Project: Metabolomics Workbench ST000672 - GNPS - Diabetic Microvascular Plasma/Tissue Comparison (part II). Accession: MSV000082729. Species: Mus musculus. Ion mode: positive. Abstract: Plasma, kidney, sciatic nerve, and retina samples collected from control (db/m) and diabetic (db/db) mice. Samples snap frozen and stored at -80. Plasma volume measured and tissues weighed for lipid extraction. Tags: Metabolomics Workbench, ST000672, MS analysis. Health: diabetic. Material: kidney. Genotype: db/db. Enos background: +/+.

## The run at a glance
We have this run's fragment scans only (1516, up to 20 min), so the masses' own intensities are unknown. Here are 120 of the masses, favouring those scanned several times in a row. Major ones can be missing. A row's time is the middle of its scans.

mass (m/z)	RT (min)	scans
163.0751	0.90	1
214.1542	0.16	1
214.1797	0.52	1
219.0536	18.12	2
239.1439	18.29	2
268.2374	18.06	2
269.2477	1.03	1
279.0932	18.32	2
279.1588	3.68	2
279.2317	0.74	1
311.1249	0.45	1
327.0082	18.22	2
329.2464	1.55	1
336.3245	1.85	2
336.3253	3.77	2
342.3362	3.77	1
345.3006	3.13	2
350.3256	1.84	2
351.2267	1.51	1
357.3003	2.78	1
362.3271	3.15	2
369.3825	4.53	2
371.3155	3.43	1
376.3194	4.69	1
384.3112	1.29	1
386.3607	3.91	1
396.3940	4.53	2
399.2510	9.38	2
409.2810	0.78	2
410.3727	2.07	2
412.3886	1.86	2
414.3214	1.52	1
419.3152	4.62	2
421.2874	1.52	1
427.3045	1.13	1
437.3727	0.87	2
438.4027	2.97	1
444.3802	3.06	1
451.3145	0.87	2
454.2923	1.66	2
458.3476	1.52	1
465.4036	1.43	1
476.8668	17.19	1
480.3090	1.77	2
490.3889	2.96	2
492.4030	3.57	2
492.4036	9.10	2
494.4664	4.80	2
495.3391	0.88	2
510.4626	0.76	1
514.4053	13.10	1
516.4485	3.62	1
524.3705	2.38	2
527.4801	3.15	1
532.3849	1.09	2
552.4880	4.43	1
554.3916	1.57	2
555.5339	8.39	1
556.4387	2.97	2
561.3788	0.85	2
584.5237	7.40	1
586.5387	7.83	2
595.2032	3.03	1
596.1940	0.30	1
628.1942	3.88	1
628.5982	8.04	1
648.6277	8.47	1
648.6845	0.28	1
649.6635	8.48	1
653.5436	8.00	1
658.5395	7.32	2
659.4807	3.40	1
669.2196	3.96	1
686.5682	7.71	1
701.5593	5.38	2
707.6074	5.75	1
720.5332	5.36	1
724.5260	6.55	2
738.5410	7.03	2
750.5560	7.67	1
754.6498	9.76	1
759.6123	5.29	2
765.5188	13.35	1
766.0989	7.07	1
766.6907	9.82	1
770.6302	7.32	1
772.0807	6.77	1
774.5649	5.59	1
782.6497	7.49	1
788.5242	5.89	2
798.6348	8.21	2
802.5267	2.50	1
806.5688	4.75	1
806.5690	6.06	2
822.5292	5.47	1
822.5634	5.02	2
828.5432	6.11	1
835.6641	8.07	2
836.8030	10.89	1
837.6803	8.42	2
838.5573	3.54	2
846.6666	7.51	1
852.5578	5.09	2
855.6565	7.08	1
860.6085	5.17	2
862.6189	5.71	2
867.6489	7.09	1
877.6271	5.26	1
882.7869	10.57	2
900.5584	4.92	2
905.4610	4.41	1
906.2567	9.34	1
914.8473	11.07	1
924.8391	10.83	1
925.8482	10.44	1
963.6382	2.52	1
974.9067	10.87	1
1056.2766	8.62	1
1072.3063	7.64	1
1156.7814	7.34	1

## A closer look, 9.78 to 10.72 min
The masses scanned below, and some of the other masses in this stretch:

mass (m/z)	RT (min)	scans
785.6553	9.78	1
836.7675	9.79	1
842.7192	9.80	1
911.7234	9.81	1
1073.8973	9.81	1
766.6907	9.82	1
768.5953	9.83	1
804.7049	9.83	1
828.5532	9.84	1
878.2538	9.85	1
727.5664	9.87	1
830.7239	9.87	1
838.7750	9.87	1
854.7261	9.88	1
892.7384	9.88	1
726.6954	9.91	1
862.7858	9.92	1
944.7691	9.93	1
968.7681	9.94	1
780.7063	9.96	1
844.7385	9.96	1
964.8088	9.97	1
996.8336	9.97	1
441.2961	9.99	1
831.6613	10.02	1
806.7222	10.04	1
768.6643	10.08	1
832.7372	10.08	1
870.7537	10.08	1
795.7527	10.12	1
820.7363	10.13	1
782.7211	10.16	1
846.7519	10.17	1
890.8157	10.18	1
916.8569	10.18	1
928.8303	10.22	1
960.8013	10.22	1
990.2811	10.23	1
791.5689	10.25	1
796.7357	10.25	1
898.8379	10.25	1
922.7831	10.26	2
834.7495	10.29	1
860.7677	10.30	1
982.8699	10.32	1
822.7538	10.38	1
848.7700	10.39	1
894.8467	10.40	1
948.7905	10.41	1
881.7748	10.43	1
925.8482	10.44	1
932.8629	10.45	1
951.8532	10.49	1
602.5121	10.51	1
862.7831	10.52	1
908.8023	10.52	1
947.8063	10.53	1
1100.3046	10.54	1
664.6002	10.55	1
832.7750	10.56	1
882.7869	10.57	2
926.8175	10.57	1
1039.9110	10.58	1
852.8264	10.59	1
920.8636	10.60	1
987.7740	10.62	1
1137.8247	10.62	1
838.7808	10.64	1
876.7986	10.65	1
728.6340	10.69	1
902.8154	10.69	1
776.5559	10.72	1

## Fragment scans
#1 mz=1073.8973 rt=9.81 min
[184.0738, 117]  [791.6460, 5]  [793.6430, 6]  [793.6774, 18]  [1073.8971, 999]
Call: Likely the lipid SM 60:6;O3 (C65H121N2O7P, [M+H]+). Confidence 0.78.
Peak assignments:
184.0738 C5H15NO4P+
791.6460 C47H88N2O5P+
1073.8971 precursor

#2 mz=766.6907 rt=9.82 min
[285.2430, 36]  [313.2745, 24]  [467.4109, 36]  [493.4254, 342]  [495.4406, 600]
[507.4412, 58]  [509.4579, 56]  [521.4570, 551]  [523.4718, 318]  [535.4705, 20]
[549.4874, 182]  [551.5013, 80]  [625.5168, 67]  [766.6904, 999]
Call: Level 3: TG 44:1 | C47H88O6 | [M+NH4]+.
Peak assignments:
285.2430 C17H33O3+
313.2745 C19H37O3+
467.4109 C29H55O4+
493.4254 C31H57O4+
495.4406 C31H59O4+
507.4412 C32H59O4+
509.4579 C32H61O4+
521.4570 C33H61O4+
523.4718 C33H63O4+
549.4874 C35H65O4+
766.6904 precursor

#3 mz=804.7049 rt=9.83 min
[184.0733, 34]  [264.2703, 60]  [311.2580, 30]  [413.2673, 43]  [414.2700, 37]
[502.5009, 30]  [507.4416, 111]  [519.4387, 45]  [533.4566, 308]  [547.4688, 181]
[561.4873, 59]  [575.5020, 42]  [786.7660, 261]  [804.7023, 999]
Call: Level 3: TG 47:3 | C50H90O6 | [M+NH4]+.
Peak assignments:
264.2703 C18H34N+
311.2580 C19H35O3+
413.2673 C26H37O4+
502.5009 C34H64NO+
507.4416 C32H59O4+
533.4566 C34H61O4+
561.4873 C36H65O4+
575.5020 C37H67O4+
804.7023 precursor

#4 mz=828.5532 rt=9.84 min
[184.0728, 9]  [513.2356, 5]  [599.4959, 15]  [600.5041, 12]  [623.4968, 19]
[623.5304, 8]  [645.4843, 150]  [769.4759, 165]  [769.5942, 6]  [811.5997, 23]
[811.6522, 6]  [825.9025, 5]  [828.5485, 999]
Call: Ion C46H80NNaO8P+, likely [M+Na]+ of C46H80NO8P; structure open. Confidence 0.90.
Peak assignments:
769.4759 C43H71NaO8P+
828.5485 precursor

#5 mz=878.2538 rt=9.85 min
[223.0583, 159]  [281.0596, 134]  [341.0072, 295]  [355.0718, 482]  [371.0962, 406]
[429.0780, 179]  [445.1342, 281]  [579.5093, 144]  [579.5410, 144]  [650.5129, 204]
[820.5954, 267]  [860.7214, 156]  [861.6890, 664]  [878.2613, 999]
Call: Likely siloxane background ion. This scan alone may not settle the call. Confidence 0.93.

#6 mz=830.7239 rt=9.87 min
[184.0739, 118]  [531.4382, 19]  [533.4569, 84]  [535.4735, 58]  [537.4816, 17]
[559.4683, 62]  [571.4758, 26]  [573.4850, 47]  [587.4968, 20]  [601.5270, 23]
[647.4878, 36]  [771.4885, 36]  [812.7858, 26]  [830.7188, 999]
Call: [M+NH4]+ of TG 49:4, C52H92O6 (rule-based lipid annotation).
Peak assignments:
533.4569 C34H61O4+
535.4735 C34H63O4+
571.4758 C37H63O4+
830.7188 precursor

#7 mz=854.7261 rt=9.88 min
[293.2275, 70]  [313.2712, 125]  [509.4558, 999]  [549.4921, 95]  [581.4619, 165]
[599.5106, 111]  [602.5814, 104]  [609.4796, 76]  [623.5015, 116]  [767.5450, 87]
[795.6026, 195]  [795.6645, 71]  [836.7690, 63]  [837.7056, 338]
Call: Lipid: TG 51:6 (C54H92O6, [M+NH4]+).
Peak assignments:
293.2275 C22H29+
509.4558 C32H61O4+
602.5814 C44H74+•
623.5015 C41H67O4+

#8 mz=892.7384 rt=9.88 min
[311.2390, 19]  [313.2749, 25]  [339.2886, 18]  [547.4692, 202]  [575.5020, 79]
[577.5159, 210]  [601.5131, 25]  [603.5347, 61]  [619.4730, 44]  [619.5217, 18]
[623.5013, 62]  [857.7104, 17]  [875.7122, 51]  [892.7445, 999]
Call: [M+NH4]+ of TG 54:8, C57H94O6 (rule-based lipid annotation). Only the total of carbons and double bonds is known.
Peak assignments:
311.2390 C22H31O+
313.2749 C19H37O3+
339.2886 C21H39O3+
575.5020 C37H67O4+
603.5347 C39H71O4+
619.4730 C41H63O4+
623.5013 C41H67O4+
875.7122 C57H95O6+
892.7445 precursor

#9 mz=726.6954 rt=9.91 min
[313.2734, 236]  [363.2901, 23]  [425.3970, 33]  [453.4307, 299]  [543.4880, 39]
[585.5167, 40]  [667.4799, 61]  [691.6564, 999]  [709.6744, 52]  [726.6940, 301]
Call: Fragments are those of a diacylglycerol. Mass fits DG 16:0_26:0, C45H88O5, as [M+NH4]+.
Peak assignments:
313.2734 C19H37O3+
453.4307 C29H57O3+
709.6744 C45H89O5+
726.6940 precursor

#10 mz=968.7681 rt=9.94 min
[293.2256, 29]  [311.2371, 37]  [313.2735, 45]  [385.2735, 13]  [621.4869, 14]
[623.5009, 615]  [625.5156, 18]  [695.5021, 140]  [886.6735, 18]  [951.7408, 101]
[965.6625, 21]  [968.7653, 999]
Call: triacylglycerol; TG 60:12; C63H98O6; [M+NH4]+.
Peak assignments:
293.2256 C22H29+
311.2371 C22H31O+
313.2735 C19H37O3+
695.5021 C47H67O4+
951.7408 C63H99O6+
968.7653 precursor

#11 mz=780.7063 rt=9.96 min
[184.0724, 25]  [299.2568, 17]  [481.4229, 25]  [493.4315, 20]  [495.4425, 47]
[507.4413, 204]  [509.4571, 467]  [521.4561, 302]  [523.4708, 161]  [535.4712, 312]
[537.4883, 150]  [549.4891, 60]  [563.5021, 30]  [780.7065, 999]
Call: [M+NH4]+ of TG 45:1, C48H90O6 (rule-based lipid annotation).
Peak assignments:
495.4425 C31H59O4+
507.4413 C32H59O4+
509.4571 C32H61O4+
521.4561 C33H61O4+
523.4708 C33H63O4+
535.4712 C34H63O4+
537.4883 C34H65O4+
549.4891 C35H65O4+
563.5021 C36H67O4+
780.7065 precursor

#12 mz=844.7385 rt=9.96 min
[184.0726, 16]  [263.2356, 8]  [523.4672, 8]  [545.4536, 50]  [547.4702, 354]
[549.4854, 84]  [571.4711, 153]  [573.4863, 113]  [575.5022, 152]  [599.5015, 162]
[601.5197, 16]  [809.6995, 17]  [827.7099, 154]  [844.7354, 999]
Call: triacylglycerol; TG 50:4; C53H94O6; [M+NH4]+.
Peak assignments:
547.4702 C35H63O4+
571.4711 C37H63O4+
573.4863 C37H65O4+
575.5022 C37H67O4+
599.5015 C39H67O4+
601.5197 C39H69O4+
809.6995 C53H93O5+
827.7099 C53H95O6+
844.7354 precursor

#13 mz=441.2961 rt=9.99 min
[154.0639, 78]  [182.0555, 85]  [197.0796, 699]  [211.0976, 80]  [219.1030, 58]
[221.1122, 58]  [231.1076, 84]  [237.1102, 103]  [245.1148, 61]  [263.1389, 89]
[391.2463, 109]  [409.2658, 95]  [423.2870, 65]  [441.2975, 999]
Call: Ion formula probably C26H42NaO4+. Confidence 0.66.
Ranked candidates for C26H42O4 [M+Na]+:
Maxacalcitol, C=C1C(=CC=C2CCCC3(C)C2CCC3C(C)OCCC(C)(C)O)CC(O)CC1O (0.28)
not listed (0.72)
Peak assignments:
197.0796 C8H14NaO4+
211.0976 C11H15O4+
219.1030 C13H15O3+
237.1102 C11H18NaO4+
245.1148 C13H18NaO3+
423.2870 C26H40NaO3+
441.2975 precursor

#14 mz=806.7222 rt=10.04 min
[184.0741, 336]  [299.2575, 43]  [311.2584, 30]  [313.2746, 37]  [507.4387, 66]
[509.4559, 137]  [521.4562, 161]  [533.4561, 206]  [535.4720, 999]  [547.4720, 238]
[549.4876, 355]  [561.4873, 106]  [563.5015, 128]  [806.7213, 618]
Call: Level 3: TG 47:2 | C50H92O6 | [M+NH4]+.
Peak assignments:
299.2575 C18H35O3+
509.4559 C32H61O4+
521.4562 C33H61O4+
533.4561 C34H61O4+
535.4720 C34H63O4+
547.4720 C35H63O4+
549.4876 C35H65O4+
561.4873 C36H65O4+
563.5015 C36H67O4+
806.7213 precursor

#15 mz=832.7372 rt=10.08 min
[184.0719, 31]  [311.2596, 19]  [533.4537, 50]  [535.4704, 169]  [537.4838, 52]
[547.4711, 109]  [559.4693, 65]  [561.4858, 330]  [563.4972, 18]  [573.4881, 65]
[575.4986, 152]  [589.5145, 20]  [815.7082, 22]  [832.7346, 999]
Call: Lipid: TG 49:3 (C52H94O6, [M+NH4]+).
Peak assignments:
311.2596 C19H35O3+
535.4704 C34H63O4+
547.4711 C35H63O4+
561.4858 C36H65O4+
573.4881 C37H65O4+
832.7346 precursor

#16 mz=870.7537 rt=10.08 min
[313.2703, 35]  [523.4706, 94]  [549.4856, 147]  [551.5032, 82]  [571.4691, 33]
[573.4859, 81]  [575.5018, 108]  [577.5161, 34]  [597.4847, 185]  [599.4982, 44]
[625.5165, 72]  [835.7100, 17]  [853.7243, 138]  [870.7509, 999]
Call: Level 3: TG 52:5 | C55H96O6 | [M+NH4]+.
Peak assignments:
523.4706 C33H63O4+
551.5032 C35H67O4+
573.4859 C37H65O4+
575.5018 C37H67O4+
870.7509 precursor

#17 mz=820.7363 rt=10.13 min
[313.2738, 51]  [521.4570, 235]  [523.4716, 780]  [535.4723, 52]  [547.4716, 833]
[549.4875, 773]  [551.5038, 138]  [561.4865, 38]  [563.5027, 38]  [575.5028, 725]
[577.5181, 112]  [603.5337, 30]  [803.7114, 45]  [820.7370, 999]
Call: [M+NH4]+ of TG 48:2, C51H94O6 (rule-based lipid annotation).
Peak assignments:
313.2738 C19H37O3+
521.4570 C33H61O4+
523.4716 C33H63O4+
535.4723 C34H63O4+
547.4716 C35H63O4+
549.4875 C35H65O4+
551.5038 C35H67O4+
561.4865 C36H65O4+
563.5027 C36H67O4+
575.5028 C37H67O4+
577.5181 C37H69O4+
803.7114 C51H95O6+
820.7370 precursor

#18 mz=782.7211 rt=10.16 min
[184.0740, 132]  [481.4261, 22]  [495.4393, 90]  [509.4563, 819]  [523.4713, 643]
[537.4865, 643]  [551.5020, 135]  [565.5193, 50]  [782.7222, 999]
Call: [M+NH4]+ of TG 45:0, C48H92O6 (rule-based lipid annotation).
Peak assignments:
495.4393 C31H59O4+
509.4563 C32H61O4+
523.4713 C33H63O4+
537.4865 C34H65O4+
551.5020 C35H67O4+
565.5193 C36H69O4+
782.7222 precursor

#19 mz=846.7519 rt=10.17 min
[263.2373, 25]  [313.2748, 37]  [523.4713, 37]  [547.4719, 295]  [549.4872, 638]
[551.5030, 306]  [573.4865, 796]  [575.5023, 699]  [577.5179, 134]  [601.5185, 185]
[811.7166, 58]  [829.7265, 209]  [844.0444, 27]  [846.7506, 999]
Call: triacylglycerol; TG 50:3; C53H96O6; [M+NH4]+.
Peak assignments:
313.2748 C19H37O3+
523.4713 C33H63O4+
547.4719 C35H63O4+
549.4872 C35H65O4+
551.5030 C35H67O4+
573.4865 C37H65O4+
575.5023 C37H67O4+
577.5179 C37H69O4+
601.5185 C39H69O4+
811.7166 C53H95O5+
829.7265 C53H97O6+
846.7506 precursor

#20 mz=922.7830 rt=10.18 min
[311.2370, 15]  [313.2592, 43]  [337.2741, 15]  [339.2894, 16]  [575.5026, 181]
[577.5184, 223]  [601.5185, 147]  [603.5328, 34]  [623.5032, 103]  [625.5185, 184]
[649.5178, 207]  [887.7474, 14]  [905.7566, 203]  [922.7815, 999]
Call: [M+NH4]+ of TG 56:7, C59H100O6 (rule-based lipid annotation). Sum composition; the individual chains are not resolved.
Peak assignments:
311.2370 C22H31O+
337.2741 C21H37O3+
339.2894 C21H39O3+
575.5026 C37H67O4+
577.5184 C37H69O4+
601.5185 C39H69O4+
603.5328 C39H71O4+
623.5032 C41H67O4+
625.5185 C41H69O4+
649.5178 C43H69O4+
887.7474 C59H99O5+
905.7566 C59H101O6+
922.7815 precursor

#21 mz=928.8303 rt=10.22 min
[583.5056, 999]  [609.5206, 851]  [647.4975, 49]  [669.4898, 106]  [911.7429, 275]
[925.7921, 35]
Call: Ion formula probably C59H110NO6+.

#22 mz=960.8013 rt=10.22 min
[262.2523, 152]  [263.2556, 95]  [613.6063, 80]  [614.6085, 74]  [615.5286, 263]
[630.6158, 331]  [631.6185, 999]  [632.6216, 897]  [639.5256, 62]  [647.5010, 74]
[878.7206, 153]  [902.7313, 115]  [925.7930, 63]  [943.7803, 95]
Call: Ion C62H106NO6+, likely [M+NH4]+ of C62H102O6; structure open.

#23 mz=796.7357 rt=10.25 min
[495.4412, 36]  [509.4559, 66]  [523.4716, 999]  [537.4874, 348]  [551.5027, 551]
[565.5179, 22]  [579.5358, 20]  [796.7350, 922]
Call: Level 3: TG 46:0 | C49H94O6 | [M+NH4]+. Only the total of carbons and double bonds is known.
Peak assignments:
509.4559 C32H61O4+
523.4716 C33H63O4+
537.4874 C34H65O4+
551.5027 C35H67O4+
796.7350 precursor

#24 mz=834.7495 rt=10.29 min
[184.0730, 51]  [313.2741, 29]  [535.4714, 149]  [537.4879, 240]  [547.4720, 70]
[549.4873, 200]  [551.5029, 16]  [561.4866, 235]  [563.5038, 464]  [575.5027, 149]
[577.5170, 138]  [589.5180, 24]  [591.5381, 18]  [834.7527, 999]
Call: [M+NH4]+ of TG 49:2, C52H96O6 (rule-based lipid annotation).
Peak assignments:
313.2741 C19H37O3+
535.4714 C34H63O4+
537.4879 C34H65O4+
547.4720 C35H63O4+
549.4873 C35H65O4+
561.4866 C36H65O4+
563.5038 C36H67O4+
575.5027 C37H67O4+
589.5180 C38H69O4+
834.7527 precursor

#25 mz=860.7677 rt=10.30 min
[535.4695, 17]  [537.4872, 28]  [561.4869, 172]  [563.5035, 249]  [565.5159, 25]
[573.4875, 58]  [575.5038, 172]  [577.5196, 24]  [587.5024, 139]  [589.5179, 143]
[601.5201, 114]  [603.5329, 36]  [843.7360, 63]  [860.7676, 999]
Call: Composition C54H102NO6+; not identified further. Confidence 1.00. Likely class: Glycerolipids.
Peak assignments:
537.4872 C34H65O4+
561.4869 C36H65O4+
563.5035 C36H67O4+
573.4875 C37H65O4+
575.5038 C37H67O4+
577.5196 C37H69O4+
587.5024 C38H67O4+
589.5179 C38H69O4+
601.5201 C39H69O4+
603.5329 C39H71O4+
860.7676 precursor

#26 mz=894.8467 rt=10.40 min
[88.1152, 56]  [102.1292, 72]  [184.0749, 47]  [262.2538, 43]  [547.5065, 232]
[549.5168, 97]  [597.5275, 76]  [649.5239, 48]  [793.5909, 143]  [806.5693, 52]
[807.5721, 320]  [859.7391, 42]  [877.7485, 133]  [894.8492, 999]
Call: Ion formula probably C56H112NO6+.

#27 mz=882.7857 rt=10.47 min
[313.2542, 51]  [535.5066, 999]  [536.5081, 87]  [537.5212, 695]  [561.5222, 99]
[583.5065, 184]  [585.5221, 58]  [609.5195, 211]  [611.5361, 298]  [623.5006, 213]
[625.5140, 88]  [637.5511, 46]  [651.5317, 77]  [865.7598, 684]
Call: Ion formula probably C57H104NO5+. This scan alone may not settle the call.

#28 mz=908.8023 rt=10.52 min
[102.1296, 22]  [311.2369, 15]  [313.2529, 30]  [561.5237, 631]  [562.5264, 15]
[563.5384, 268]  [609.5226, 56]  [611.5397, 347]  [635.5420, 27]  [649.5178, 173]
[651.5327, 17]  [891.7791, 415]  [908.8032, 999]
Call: Ion C59H106NO5+, likely [M+NH4]+ of C59H102O5; structure open. Confidence 0.91. Likely class: Glycerolipids.
Peak assignments:
313.2529 C22H33O+
561.5237 C37H69O3+
563.5384 C37H71O3+
609.5226 C41H69O3+
611.5397 C41H71O3+
635.5420 C43H71O3+
891.7791 C59H103O5+
908.8032 precursor

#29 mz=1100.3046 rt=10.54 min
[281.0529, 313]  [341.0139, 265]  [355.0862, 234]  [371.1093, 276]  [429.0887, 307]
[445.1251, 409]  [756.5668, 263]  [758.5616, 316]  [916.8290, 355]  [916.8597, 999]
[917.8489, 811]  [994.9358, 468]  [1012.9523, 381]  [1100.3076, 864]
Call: Likely siloxane background ion. This scan alone may not settle the call. Confidence 0.93.

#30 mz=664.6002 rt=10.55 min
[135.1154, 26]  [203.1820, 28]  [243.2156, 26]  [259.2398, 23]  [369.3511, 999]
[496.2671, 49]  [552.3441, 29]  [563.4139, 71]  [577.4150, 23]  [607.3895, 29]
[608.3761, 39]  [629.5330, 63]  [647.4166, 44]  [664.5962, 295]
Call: Fragments are those of a cholesteryl ester. Mass fits CE 18:3, C45H74O2, as [M+NH4]+.
Peak assignments:
369.3511 C27H45+

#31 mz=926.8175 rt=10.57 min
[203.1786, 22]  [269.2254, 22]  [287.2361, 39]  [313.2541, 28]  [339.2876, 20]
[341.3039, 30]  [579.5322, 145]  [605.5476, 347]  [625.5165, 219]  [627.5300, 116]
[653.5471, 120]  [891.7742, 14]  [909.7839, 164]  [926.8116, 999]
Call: Precursor ion composition C59H108NO6+; no structure assigned.
Peak assignments:
287.2361 C20H31O+
313.2541 C22H33O+
341.3039 C21H41O3+
926.8116 precursor

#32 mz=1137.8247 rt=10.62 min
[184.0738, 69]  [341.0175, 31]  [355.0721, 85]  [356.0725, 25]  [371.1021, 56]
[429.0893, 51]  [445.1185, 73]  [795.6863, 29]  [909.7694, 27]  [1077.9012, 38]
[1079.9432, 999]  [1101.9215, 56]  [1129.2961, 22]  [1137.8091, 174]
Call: Likely siloxane background ion. This scan alone may not settle the call. Confidence 0.93.

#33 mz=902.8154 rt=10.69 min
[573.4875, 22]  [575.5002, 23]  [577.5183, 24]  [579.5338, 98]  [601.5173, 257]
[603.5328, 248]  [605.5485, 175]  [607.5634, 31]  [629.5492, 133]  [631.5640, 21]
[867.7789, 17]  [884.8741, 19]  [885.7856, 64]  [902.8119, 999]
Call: Precursor ion composition C57H108NO6+; no structure assigned.
Peak assignments:
573.4875 C37H65O4+
577.5183 C37H69O4+
579.5338 C37H71O4+
601.5173 C39H69O4+
603.5328 C39H71O4+
605.5485 C39H73O4+
629.5492 C41H73O4+
631.5640 C41H75O4+
867.7789 C57H103O5+
902.8119 precursor

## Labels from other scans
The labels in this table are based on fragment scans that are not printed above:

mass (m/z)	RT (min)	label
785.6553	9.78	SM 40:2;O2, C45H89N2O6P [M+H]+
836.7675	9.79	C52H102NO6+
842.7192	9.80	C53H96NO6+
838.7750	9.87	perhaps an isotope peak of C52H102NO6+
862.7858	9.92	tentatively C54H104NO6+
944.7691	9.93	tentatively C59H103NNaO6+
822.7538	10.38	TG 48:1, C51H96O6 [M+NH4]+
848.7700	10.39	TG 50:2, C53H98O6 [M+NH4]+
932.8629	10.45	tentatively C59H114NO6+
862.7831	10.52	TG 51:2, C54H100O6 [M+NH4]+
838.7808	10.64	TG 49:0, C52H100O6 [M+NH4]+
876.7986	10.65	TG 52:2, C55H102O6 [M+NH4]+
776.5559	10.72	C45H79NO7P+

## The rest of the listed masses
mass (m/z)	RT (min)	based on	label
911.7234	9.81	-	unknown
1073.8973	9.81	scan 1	likely SM 60:6;O3, C65H121N2O7P [M+H]+
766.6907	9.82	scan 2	TG 44:1, C47H88O6 [M+NH4]+
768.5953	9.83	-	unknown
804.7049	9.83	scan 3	TG 47:3, C50H90O6 [M+NH4]+
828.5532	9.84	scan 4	probably C46H80NO8P [M+Na]+
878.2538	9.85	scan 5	probably a siloxane background ion
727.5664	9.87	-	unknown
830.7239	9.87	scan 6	TG 49:4, C52H92O6 [M+NH4]+
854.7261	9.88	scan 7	TG 51:6, C54H92O6 [M+NH4]+
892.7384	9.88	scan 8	TG 54:8, C57H94O6 [M+NH4]+
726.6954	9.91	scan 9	DG 16:0_26:0, C45H88O5 [M+NH4]+
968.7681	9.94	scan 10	TG 60:12, C63H98O6 [M+NH4]+
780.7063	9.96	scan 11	TG 45:1, C48H90O6 [M+NH4]+
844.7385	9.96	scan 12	TG 50:4, C53H94O6 [M+NH4]+
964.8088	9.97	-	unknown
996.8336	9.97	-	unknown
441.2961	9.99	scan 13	tentatively C26H42NaO4+
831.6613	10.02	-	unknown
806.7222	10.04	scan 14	TG 47:2, C50H92O6 [M+NH4]+
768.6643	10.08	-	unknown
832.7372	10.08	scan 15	TG 49:3, C52H94O6 [M+NH4]+
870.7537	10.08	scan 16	TG 52:5, C55H96O6 [M+NH4]+
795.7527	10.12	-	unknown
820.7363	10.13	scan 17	TG 48:2, C51H94O6 [M+NH4]+
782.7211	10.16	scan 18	TG 45:0, C48H92O6 [M+NH4]+
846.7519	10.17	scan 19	TG 50:3, C53H96O6 [M+NH4]+
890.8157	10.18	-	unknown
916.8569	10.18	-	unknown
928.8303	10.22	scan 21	tentatively C59H110NO6+
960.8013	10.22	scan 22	probably C62H102O6 [M+NH4]+
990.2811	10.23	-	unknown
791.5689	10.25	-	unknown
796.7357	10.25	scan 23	TG 46:0, C49H94O6 [M+NH4]+
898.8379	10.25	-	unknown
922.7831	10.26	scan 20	TG 56:7, C59H100O6 [M+NH4]+
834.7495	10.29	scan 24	TG 49:2, C52H96O6 [M+NH4]+
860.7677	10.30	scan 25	C54H102NO6+
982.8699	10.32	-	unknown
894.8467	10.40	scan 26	tentatively C56H112NO6+
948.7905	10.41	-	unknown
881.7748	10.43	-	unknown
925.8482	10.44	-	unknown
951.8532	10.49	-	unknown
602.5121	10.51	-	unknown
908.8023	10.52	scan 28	probably C59H102O5 [M+NH4]+
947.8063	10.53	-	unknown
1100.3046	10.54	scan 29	probably a siloxane background ion
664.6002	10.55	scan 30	CE 18:3, C45H74O2 [M+NH4]+
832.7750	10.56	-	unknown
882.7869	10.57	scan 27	tentatively C57H104NO5+
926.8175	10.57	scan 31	C59H108NO6+
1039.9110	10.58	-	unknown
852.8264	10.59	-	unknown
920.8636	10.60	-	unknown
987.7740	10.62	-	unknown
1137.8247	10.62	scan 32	probably a siloxane background ion
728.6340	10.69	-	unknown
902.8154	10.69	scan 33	C57H108NO6+